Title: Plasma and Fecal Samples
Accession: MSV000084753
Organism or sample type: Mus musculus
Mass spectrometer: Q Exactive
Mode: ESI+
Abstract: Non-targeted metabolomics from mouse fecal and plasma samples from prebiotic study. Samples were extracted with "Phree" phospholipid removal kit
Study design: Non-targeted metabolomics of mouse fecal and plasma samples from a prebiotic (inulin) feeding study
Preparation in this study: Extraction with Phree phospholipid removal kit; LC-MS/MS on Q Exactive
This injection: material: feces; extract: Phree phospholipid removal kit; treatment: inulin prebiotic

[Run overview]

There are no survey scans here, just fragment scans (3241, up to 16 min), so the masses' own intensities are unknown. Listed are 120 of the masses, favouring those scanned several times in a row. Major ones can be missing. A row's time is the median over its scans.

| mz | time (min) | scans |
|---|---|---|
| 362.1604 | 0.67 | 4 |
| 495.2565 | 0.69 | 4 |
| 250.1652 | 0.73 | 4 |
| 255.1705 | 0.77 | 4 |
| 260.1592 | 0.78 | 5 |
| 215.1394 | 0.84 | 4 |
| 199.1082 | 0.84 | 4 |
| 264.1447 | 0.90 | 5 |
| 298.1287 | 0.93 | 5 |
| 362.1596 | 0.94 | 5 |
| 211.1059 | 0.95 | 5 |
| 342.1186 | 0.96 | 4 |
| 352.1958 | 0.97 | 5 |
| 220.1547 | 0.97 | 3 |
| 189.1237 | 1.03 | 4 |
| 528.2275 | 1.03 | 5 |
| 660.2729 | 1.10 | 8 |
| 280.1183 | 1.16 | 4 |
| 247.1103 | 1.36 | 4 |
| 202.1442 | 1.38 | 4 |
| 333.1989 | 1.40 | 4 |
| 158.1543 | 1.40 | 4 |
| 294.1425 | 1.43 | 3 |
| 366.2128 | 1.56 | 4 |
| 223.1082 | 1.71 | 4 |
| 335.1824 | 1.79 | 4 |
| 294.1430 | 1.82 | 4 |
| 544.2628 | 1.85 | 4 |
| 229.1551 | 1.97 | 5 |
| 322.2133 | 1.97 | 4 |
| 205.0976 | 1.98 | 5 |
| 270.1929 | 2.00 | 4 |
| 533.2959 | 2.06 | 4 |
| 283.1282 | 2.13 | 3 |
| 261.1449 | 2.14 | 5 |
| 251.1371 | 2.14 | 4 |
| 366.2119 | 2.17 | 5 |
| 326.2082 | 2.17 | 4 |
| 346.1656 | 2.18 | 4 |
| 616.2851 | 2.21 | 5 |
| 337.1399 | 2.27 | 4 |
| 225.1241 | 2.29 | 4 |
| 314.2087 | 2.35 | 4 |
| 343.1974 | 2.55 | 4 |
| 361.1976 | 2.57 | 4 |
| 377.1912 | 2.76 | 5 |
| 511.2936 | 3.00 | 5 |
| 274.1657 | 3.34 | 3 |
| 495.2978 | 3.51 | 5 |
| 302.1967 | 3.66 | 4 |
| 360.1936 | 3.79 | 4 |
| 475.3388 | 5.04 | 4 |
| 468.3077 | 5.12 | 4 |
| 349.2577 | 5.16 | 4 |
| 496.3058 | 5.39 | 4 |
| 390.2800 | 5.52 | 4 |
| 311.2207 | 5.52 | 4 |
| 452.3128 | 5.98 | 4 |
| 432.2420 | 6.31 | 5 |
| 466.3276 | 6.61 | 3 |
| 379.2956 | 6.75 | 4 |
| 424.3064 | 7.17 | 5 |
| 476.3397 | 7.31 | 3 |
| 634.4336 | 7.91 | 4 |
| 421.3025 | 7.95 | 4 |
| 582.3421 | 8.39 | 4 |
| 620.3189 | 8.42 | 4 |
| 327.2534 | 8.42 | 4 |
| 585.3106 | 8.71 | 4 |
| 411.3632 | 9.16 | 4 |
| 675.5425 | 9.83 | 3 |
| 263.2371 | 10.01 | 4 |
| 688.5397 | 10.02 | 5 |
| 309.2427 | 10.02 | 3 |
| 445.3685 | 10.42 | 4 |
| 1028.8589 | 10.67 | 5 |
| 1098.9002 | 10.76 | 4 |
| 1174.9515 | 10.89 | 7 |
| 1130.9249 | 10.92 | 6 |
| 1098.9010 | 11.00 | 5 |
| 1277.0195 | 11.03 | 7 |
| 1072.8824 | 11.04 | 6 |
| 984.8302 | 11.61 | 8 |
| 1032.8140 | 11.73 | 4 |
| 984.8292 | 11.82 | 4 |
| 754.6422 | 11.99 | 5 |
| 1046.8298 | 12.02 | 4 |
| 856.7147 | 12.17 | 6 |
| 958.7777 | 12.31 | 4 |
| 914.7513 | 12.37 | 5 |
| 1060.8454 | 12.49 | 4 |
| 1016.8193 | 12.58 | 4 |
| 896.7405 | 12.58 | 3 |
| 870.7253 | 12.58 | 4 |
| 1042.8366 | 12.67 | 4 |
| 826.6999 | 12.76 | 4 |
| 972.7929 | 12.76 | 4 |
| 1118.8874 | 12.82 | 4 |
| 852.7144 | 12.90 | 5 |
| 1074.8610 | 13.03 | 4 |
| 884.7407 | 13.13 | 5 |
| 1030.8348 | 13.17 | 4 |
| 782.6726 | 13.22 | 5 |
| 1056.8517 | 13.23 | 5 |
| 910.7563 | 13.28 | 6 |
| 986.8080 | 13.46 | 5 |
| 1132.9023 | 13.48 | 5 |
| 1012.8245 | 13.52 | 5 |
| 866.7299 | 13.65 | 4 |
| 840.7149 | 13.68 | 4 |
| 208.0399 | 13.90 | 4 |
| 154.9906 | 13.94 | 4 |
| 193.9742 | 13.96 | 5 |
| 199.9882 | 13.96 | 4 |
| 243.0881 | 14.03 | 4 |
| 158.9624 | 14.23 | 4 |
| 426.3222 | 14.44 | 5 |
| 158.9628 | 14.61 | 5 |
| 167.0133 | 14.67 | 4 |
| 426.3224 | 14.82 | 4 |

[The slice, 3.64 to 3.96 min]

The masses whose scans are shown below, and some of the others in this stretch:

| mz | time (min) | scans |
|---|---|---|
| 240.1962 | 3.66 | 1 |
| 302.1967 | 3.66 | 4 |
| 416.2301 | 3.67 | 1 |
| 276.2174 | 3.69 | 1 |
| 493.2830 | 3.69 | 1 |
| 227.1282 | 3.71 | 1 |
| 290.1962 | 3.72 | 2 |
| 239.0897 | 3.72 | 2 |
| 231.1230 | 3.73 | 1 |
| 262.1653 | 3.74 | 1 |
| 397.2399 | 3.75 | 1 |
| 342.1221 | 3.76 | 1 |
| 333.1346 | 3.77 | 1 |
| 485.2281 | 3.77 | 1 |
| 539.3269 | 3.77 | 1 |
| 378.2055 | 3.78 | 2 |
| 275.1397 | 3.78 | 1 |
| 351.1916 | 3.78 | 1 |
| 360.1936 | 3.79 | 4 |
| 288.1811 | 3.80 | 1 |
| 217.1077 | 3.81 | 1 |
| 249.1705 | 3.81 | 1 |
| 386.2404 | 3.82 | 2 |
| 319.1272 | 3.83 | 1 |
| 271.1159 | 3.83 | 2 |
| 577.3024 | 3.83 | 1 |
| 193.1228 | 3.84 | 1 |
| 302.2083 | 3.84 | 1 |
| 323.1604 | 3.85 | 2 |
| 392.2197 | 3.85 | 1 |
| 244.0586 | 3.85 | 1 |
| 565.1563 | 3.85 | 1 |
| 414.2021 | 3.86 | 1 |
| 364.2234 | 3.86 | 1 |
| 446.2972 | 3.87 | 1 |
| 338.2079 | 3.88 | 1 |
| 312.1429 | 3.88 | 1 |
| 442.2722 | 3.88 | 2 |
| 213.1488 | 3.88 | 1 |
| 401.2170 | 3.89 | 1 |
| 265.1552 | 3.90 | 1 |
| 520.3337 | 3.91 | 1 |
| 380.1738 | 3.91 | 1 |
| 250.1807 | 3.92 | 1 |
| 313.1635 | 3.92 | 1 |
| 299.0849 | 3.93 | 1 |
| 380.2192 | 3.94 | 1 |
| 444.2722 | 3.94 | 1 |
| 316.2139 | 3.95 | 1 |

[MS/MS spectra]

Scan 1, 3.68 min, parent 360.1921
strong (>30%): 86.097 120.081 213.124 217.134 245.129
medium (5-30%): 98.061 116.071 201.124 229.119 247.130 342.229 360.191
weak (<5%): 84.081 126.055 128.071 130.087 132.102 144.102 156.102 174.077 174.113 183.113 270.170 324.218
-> Likely Phe-Pro-Pro, NC(Cc1ccccc1)C(=O)N1CCCC1C(=O)N1CCCC1C(=O)O or a close isomer (C19H25N3O4, [M+H]+). Likely class: Polypeptides.
Annotated peaks:
m/z 360.191 precursor
m/z 245.129 C14H17N2O2+ loss of C5H9NO2
m/z 229.119 C10H17N2O4+ loss of C9H9N
m/z 217.134 C13H17N2O+ loss of C6H9NO3
m/z 213.124 C10H17N2O3+ loss of C9H9NO
m/z 201.124 C9H17N2O3+ loss of C10H9NO
m/z 183.113 C9H15N2O2+ loss of C10H11NO2
m/z 174.113 C8H16NO3+ loss of C11H10N2O
m/z 132.102 C6H14NO2+
m/z 130.087 C6H12NO2+
m/z 120.081 C8H10N+
m/z 116.071 C5H10NO2+
m/z 98.061 C5H8NO+
m/z 86.097 C5H12N+

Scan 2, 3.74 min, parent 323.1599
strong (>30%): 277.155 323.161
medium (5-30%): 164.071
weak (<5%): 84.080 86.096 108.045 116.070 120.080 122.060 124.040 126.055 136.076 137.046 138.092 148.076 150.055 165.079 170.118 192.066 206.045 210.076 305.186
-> Ion C16H23N2O5+, likely [M+H]+ of C16H22N2O5; structure open.
Annotated peaks:
m/z 323.161 precursor
m/z 277.155 C15H21N2O3+ loss of CH2O2
m/z 206.045 C10H8NO4+ loss of C6H15NO
m/z 192.066 C10H10NO3+ loss of C6H13NO2
m/z 170.118 C9H16NO2+ loss of C7H7NO3
m/z 164.071 C9H10NO2+ loss of C7H13NO3
m/z 138.092 C8H12NO+ loss of C8H11NO4
m/z 126.055 C6H8NO2+ loss of C10H15NO3
m/z 108.045 C6H6NO+
m/z 86.096 C5H12N+

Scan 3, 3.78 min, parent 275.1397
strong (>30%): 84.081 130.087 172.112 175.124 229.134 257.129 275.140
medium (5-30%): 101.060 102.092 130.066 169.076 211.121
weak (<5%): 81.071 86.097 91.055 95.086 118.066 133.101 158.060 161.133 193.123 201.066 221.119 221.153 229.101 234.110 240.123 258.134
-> Ion C15H19N2O3+, likely [M+H]+ of C15H18N2O3; structure open.
Possible structures for C15H18N2O3 [M+H]+ (probability):
CC(C)C(NCC(=O)c1c[nH]c2ccccc12)C(=O)O (in silico) 0.12
not listed 0.88
Annotated peaks:
m/z 275.140 precursor
m/z 257.129 C15H17N2O2+ loss of H2O
m/z 229.134 C14H17N2O+ loss of CH2O2
m/z 211.121 C11H17NO3+•
m/z 201.066 C11H9N2O2+ loss of C4H10O
m/z 193.123 C12H17O2+ loss of C3H2N2O
m/z 175.124 C11H15N2+ loss of C4H4O3
m/z 172.112 C12H14N+ loss of C3H5NO3
m/z 169.076 C11H9N2+ loss of C4H10O3
m/z 130.087 C6H12NO2+ loss of C9H7NO
m/z 130.066 C9H8N+ loss of C6H11NO3
m/z 102.092 C5H12NO+ loss of C10H7NO2
m/z 101.060 C5H9O2+ loss of C10H10N2O
m/z 84.081 C5H10N+ loss of C10H9NO3

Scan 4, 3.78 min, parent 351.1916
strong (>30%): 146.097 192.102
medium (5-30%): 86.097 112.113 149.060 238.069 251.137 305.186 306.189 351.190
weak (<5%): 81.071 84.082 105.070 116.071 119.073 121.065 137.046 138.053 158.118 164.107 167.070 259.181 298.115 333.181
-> Ion C18H27N2O5+, likely [M+H]+ of C18H26N2O5; structure open. Likely class: Carboxylic acids and derivatives.
Possible structures for C18H26N2O5 [M+H]+ (probability):
CC(C)CC(NC(=O)C(C)NC(Cc1ccccc1)C(=O)O)C(=O)O (in silico) 0.07
CCC(C)C(NC(=O)C(C)NC(Cc1ccccc1)C(=O)O)C(=O)O (in silico) 0.06
not listed 0.87
Annotated peaks:
m/z 351.190 precursor
m/z 305.186 C17H25N2O3+ loss of CH2O2
m/z 192.102 C11H14NO2+ loss of C7H13NO3
m/z 158.118 C8H16NO2+ loss of C10H11NO3
m/z 149.060 C9H9O2+
m/z 146.097 C10H12N+
m/z 112.113 C7H14N+
m/z 86.097 C5H12N+
m/z 84.082 C5H10N+

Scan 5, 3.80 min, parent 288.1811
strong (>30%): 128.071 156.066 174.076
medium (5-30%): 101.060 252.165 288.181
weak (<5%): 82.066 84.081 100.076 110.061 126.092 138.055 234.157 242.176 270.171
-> Ion C14H26NO5+, likely [M+H]+ of C14H25NO5; structure open. Likely class: Carboxylic acids and derivatives.
Annotated peaks:
m/z 288.181 precursor
m/z 242.176 C13H24NO3+ loss of CH2O2
m/z 174.076 C7H12NO4+ loss of C7H14O
m/z 156.066 C7H10NO3+ loss of C7H16O2
m/z 128.071 C6H10NO2+ loss of C8H16O3
m/z 126.092 C7H12NO+ loss of C7H14O4
m/z 101.060 C5H9O2+ loss of C9H17NO3

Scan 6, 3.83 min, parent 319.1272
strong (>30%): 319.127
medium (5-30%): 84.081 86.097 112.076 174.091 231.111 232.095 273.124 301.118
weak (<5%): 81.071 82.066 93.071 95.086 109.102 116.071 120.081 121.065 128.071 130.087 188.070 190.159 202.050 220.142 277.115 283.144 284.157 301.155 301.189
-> Tentative composition C14H20N2NaO5+. Another ion of the same compound would help confirm this.
Annotated peaks:
m/z 319.127 precursor
m/z 301.118 C14H18N2NaO4+ loss of H2O
m/z 232.095 C11H15NNaO3+ loss of C3H5NO2
m/z 231.111 C11H16N2NaO2+ loss of C3H4O3
m/z 202.050 C11H8NO3+
m/z 188.070 C11H10NO2+
m/z 174.091 C11H12NO+ loss of C3H8NNaO4
m/z 130.087 C6H12NO2+ loss of C8H8NNaO3
m/z 128.071 C6H10NO2+ loss of C8H10NNaO3
m/z 121.065 C8H9O+ loss of C6H11N2NaO4
m/z 120.081 C8H10N+ loss of C6H10NNaO5
m/z 116.071 C5H10NO2+
m/z 112.076 C6H10NO+
m/z 109.102 C8H13+
m/z 95.086 C7H11+
m/z 93.071 C7H9+
m/z 86.097 C5H12N+
m/z 84.081 C5H10N+
m/z 82.066 C5H8N+
m/z 81.071 C6H9+

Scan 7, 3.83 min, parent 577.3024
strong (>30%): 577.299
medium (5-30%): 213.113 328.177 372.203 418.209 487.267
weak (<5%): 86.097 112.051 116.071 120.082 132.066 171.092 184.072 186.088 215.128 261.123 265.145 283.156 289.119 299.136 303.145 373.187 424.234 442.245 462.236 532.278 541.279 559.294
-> Precursor loses H2O to 559.294. Small ions: 171.092 C11H11N2+, 132.066 C5H10NO3+, 120.082 C8H10N+, 116.071 C5H10NO2+, 86.097 C5H12N+.

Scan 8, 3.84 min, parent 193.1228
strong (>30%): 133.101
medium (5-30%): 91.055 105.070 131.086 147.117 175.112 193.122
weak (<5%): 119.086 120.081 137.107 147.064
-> Ion formula C12H17O2+; adduct and structure open.
Possible structures for C12H16O2 [M+H]+ (probability):
CC(=O)OC1CC2CC1C1CC=CC21 0.21
C=C(C)C1C=CC2(C)OC(=O)CC2C1 0.06
not listed 0.73
Annotated peaks:
m/z 193.122 precursor
m/z 175.112 C12H15O+ loss of H2O
m/z 147.117 C11H15+ loss of CH2O2
m/z 133.101 C10H13+ loss of C2H4O2
m/z 131.086 C10H11+ loss of C2H6O2
m/z 105.070 C8H9+ loss of C4H8O2
m/z 91.055 C7H7+ loss of C5H10O2

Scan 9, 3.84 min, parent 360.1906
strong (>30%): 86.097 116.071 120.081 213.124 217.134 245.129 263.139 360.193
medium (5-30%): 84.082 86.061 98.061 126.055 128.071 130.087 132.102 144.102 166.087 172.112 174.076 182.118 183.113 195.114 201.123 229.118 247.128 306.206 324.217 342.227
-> Small ions: 172.112 C12H14N+, 132.102 C6H14NO2+, 130.087 C6H12NO2+, 128.071 C6H10NO2+, 126.055 C6H8NO2+, 120.081 C8H10N+, 116.071 C5H10NO2+, 98.061 C5H8NO+, 86.097 C5H12N+, 86.061 C4H8NO+, 84.082 C5H10N+. Often a marker: 120.081 (phenylalanine immonium), 86.097 (leucine or isoleucine immonium); isomers are possible. Candidate ion formulas, none certain: C19H26N3O4+ 0.23.

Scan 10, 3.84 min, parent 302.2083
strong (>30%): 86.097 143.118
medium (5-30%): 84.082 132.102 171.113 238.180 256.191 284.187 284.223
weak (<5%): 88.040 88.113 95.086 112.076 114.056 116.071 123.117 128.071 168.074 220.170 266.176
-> Ion C14H28N3O4+, likely [M+H]+ of C14H27N3O4; structure open.
Possible structures for C14H27N3O4 [M+H]+ (probability):
Gly-Ile-Ile, CCC(C)C(NC(=O)C(NC(=O)CN)C(C)CC)C(=O)O 0.26
not listed 0.74
Annotated peaks:
m/z 171.113 C8H15N2O2+ loss of C6H13NO2
m/z 143.118 C7H15N2O+ loss of C7H13NO3
m/z 132.102 C6H14NO2+ loss of C8H14N2O2
m/z 116.071 C5H10NO2+ loss of C9H18N2O2
m/z 88.040 C3H6NO2+
m/z 86.097 C5H12N+
m/z 84.082 C5H10N+

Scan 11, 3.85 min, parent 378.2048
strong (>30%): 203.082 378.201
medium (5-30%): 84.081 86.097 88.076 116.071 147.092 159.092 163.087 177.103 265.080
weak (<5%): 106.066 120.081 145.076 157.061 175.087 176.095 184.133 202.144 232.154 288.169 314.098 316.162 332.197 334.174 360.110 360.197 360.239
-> Tentative composition C19H28N3O5+. Another ion of the same compound would help confirm this.
Annotated peaks:
m/z 378.201 precursor
m/z 332.197 C18H26N3O3+ loss of CH2O2
m/z 232.154 C11H22NO4+ loss of C8H6N2O
m/z 203.082 C11H11N2O2+ loss of C8H17NO3
m/z 202.144 C10H20NO3+ loss of C9H8N2O2
m/z 184.133 C10H18NO2+ loss of C9H10N2O3
m/z 177.103 C10H13N2O+
m/z 175.087 C10H11N2O+
m/z 163.087 C9H11N2O+
m/z 159.092 C10H11N2+
m/z 157.061 C6H9N2O3+
m/z 147.092 C9H11N2+
m/z 145.076 C9H9N2+
m/z 120.081 C8H10N+
m/z 116.071 C5H10NO2+
m/z 106.066 C7H8N+
m/z 88.076 C4H10NO+
m/z 86.097 C5H12N+
m/z 84.081 C5H10N+

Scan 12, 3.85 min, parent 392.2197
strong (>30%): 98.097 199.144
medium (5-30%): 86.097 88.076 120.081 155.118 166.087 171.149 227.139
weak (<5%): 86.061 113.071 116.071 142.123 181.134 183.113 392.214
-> Tentative composition C20H30N3O5+.
Annotated peaks:
m/z 227.139 C11H19N2O3+ loss of C9H11NO2
m/z 199.144 C10H19N2O2+ loss of C10H11NO3
m/z 171.149 C9H19N2O+
m/z 166.087 C9H12NO2+
m/z 155.118 C8H15N2O+
m/z 142.123 C8H16NO+
m/z 120.081 C8H10N+
m/z 98.097 C6H12N+
m/z 88.076 C4H10NO+
m/z 86.097 C5H12N+
m/z 86.061 C4H8NO+

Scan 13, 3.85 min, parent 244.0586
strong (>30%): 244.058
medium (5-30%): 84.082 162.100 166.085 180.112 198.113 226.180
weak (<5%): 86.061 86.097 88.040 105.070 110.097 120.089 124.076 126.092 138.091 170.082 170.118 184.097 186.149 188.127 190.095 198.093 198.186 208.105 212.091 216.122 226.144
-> Ion formula C11H11NNaO4+; adduct and structure open. Another ion of the same compound would help confirm this.

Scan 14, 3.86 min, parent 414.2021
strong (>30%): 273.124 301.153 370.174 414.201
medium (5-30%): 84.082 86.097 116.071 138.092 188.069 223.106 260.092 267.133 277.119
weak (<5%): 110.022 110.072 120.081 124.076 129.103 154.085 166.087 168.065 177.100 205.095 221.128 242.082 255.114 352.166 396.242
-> Small ions: 138.092 C8H12NO+, 120.081 C8H10N+, 116.071 C5H10NO2+, 86.097 C5H12N+, 84.082 C5H10N+.

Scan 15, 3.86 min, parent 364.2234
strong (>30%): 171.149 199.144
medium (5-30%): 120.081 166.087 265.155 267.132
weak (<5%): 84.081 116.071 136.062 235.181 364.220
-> Likely Val-Val-Phe, CC(C)C(N)C(=O)NC(C(=O)NC(Cc1ccccc1)C(=O)O)C(C)C or a close isomer (C19H29N3O4, [M+H]+). Likely class: Polypeptides.
Annotated peaks:
m/z 364.220 precursor
m/z 265.155 C14H21N2O3+ loss of C5H9NO
m/z 199.144 C10H19N2O2+ loss of C9H11NO2
m/z 171.149 C9H19N2O+ loss of C10H11NO3
m/z 166.087 C9H12NO2+ loss of C10H18N2O2
m/z 120.081 C8H10N+

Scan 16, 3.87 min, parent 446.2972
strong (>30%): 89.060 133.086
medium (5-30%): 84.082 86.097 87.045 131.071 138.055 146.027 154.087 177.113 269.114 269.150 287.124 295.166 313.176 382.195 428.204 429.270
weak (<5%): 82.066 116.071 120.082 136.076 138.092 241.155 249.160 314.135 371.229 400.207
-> Ion C19H44NO10+, likely [M+NH4]+ of C19H40O10; structure open. Likely class: Organooxygen compounds.
Possible structures for C19H40O10 [M+NH4]+ (probability):
CC(O)COCCOCCOCCOCCOCCOCCOCCOCCO 0.27
CC(CO)OCCOCCOCCOCCOCCOCCOCCOCCO (in silico) 0.09
nonaethylene glycol monomethyl ether, COCCOCCOCCOCCOCCOCCOCCOCCOCCO 0.07
OCCCOCCOCCOCCOCCOCCOCCOCCOCCO (in silico) 0.04
not listed 0.53
Annotated peaks:
m/z 429.270 C19H41O10+ loss of NH3
m/z 177.113 C8H17O4+
m/z 154.087 C8H12NO2+
m/z 133.086 C6H13O3+
m/z 131.071 C6H11O3+
m/z 89.060 C4H9O2+
m/z 87.045 C4H7O2+

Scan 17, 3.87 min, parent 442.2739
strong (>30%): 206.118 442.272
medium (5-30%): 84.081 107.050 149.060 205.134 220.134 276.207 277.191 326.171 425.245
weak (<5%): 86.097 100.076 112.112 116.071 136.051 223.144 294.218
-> Level 4: C22H40N3O4S+.
Annotated peaks:
m/z 442.272 precursor
m/z 294.218 C16H28N3O2+ loss of C6H12O2S
m/z 277.191 C16H25N2O2+ loss of C6H15NO2S
m/z 276.207 C16H26N3O+ loss of C6H14O3S
m/z 220.134 C13H18NO2+
m/z 206.118 C12H16NO2+
m/z 205.134 C12H17N2O+
m/z 149.060 C9H9O2+
m/z 107.050 C7H7O+
m/z 86.097 C5H12N+
m/z 84.081 C5H10N+

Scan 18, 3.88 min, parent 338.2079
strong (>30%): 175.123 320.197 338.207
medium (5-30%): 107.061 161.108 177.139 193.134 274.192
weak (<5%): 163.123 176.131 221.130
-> Ion C17H28N3O4+, likely [M+H]+ of C17H27N3O4; structure open. Likely class: Carboxylic acids and derivatives.
Annotated peaks:
m/z 338.207 precursor
m/z 320.197 C17H26N3O3+ loss of H2O
m/z 274.192 C16H24N3O+ loss of CH2O2 + H2O
m/z 193.134 C11H17N2O+ loss of C6H11NO3
m/z 177.139 C11H17N2+ loss of C6H11NO4
m/z 175.123 C11H15N2+ loss of C6H13NO4
m/z 161.108 C10H13N2+ loss of C7H15NO4
m/z 107.061 C6H7N2+

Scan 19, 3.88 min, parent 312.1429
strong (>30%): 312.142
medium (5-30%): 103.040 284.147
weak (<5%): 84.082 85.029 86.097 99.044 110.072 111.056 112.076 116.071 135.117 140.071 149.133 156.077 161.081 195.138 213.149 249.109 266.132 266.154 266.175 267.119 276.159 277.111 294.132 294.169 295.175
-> Precursor loses H2O to 294.132, CO to 284.147. Small ions: 156.077 C6H10N3O2+, 140.071 C7H10NO2+, 135.117 C10H15+, 116.071 C5H10NO2+, 112.076 C6H10NO+, 103.040 C4H7O3+, 86.097 C5H12N+, 85.029 C4H5O2+, 84.082 C5H10N+.

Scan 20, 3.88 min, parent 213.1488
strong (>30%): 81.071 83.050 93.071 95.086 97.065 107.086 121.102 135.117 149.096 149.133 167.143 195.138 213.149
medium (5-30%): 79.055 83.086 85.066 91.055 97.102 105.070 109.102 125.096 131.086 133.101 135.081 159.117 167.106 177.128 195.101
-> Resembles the [M+H-H2O]+ spectrum of Brassylic acid (O=C(O)CCCCCCCCCCCC(=O)O, m/z 227.1642); the precursor differs by -CH2. That gives C12H21O3+. Treat the relationship as a lead only.
Annotated peaks:
m/z 213.149 precursor
m/z 195.138 C12H19O2+ loss of H2O
m/z 177.128 C12H17O+ loss of 2 H2O
m/z 167.143 C11H19O+ loss of CH2O2
m/z 159.117 C12H15+ loss of 3 H2O
m/z 149.133 C11H17+ loss of CH2O2 + H2O
m/z 135.117 C10H15+ loss of C2H6O3
m/z 133.101 C10H13+
m/z 131.086 C10H11+
m/z 125.096 C8H13O+ loss of C4H8O2
m/z 121.102 C9H13+ loss of C3H8O3
m/z 109.102 C8H13+ loss of C4H8O3
m/z 107.086 C8H11+ loss of C4H10O3
m/z 105.070 C8H9+
m/z 97.102 C7H13+ loss of C5H8O3
m/z 97.065 C6H9O+ loss of C6H12O2
m/z 95.086 C7H11+ loss of C5H10O3
m/z 93.071 C7H9+ loss of C5H12O3
m/z 91.055 C7H7+
m/z 85.066 C5H9O+ loss of C7H12O2
m/z 83.086 C6H11+ loss of C6H10O3
m/z 83.050 C5H7O+ loss of C7H14O2
m/z 81.071 C6H9+ loss of C6H12O3
m/z 79.055 C6H7+ loss of C6H14O3

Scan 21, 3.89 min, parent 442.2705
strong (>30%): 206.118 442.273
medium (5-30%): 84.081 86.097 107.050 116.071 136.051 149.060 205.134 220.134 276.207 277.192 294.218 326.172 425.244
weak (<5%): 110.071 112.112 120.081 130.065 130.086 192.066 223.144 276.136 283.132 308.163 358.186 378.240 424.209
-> Ion C25H36N3O4+, likely [M+H]+ of C25H35N3O4; structure open. Likely class: Phenols.
Possible structures for C25H35N3O4 [M+H]+ (probability):
NCCCCN(CCCNC(=O)CCc1ccc(O)cc1)C(=O)CCc1ccc(O)cc1 (in silico) 0.16
O=C(CCc1ccc(O)cc1)NCCCCNCCCNC(=O)CCc1ccc(O)cc1 (in silico) 0.06
not listed 0.78
Annotated peaks:
m/z 442.273 precursor
m/z 425.244 C25H33N2O4+ loss of NH3
m/z 294.218 C16H28N3O2+ loss of C9H8O2
m/z 277.192 C16H25N2O2+ loss of C9H11NO2
m/z 276.207 C16H26N3O+ loss of C9H10O3
m/z 223.144 C12H19N2O2+
m/z 220.134 C13H18NO2+
m/z 206.118 C12H16NO2+
m/z 205.134 C12H17N2O+
m/z 149.060 C9H9O2+
m/z 136.051 C6H6N3O+
m/z 116.071 C5H10NO2+
m/z 107.050 C7H7O+
m/z 86.097 C5H12N+
m/z 84.081 C5H10N+

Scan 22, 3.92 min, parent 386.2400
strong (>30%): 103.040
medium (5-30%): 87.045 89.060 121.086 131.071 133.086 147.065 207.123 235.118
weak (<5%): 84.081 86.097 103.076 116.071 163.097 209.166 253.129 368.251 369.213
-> Ion C16H36NO9+, likely [M+NH4]+ of C16H32O9; structure open. Likely class: Carboxylic acids and derivatives.
Annotated peaks:
m/z 369.213 C16H33O9+ loss of NH3
m/z 207.123 C9H19O5+ loss of C7H17NO4
m/z 147.065 C6H11O4+
m/z 133.086 C6H13O3+
m/z 131.071 C6H11O3+
m/z 121.086 C5H13O3+
m/z 103.040 C4H7O3+
m/z 89.060 C4H9O2+
m/z 87.045 C4H7O2+

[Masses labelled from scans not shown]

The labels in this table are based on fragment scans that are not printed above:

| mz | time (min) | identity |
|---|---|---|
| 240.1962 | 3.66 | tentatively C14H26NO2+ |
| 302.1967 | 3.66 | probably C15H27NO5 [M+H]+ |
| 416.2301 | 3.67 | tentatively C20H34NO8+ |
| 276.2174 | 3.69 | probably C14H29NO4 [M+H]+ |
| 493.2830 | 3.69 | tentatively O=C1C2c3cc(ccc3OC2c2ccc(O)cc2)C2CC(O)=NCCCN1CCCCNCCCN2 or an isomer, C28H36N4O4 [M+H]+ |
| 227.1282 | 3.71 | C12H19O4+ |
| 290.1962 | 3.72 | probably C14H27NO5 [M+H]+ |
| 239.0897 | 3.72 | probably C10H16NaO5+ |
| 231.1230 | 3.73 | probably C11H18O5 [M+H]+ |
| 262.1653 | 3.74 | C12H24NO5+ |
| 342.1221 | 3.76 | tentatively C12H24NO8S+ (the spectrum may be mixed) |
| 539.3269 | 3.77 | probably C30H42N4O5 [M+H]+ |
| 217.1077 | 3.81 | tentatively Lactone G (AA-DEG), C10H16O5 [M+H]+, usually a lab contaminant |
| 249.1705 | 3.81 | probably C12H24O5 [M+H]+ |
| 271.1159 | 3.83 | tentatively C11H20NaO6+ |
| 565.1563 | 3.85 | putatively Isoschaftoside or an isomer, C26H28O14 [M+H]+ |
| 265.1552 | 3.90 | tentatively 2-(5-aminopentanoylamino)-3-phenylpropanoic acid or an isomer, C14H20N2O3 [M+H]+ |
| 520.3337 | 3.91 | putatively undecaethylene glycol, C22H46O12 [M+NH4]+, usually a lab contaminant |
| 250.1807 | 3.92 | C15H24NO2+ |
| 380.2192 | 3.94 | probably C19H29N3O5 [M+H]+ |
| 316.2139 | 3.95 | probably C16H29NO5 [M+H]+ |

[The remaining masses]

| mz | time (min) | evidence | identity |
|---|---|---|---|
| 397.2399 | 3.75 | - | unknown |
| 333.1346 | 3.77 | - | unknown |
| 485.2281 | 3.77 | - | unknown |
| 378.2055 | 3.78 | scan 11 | tentatively C19H28N3O5+ |
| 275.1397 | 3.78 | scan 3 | probably C15H18N2O3 [M+H]+ |
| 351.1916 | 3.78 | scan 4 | probably C18H26N2O5 [M+H]+ |
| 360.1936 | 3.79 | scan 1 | likely Phe-Pro-Pro or an isomer, C19H25N3O4 [M+H]+ |
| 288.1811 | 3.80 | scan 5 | probably C14H25NO5 [M+H]+ |
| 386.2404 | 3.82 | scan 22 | probably C16H32O9 [M+NH4]+, in a PEG-type series, so probably a contaminant |
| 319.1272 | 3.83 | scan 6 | tentatively C14H20N2NaO5+ |
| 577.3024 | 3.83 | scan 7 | unknown |
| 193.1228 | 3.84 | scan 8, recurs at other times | C12H17O2+ (perhaps background, or a peak's tail) |
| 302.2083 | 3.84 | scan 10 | probably C14H27N3O4 [M+H]+ |
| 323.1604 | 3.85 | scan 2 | probably C16H22N2O5 [M+H]+ |
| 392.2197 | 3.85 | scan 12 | tentatively C20H30N3O5+ |
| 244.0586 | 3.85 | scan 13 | probably C11H11NNaO4+ |
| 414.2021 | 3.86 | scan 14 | unknown |
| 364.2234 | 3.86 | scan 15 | likely Val-Val-Phe or an isomer, C19H29N3O4 [M+H]+ |
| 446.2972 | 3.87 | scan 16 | probably C19H40O10 [M+NH4]+ |
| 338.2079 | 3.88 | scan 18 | probably C17H27N3O4 [M+H]+ |
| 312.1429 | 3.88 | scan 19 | unknown |
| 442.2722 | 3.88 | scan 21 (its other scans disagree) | probably C25H35N3O4 [M+H]+ |
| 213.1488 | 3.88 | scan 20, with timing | probably [M+H-2H2O]+ of the molecule that gives 249.1705 (C12H24O5) |
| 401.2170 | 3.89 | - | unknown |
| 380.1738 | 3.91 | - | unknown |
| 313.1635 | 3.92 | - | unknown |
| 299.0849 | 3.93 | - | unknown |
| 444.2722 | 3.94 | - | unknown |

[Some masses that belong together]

- At 3.81 min, 2 masses probably come from one molecule, C12H24O5: 249.1705 [M+H]+ and 213.1488 [M+H-2H2O]+.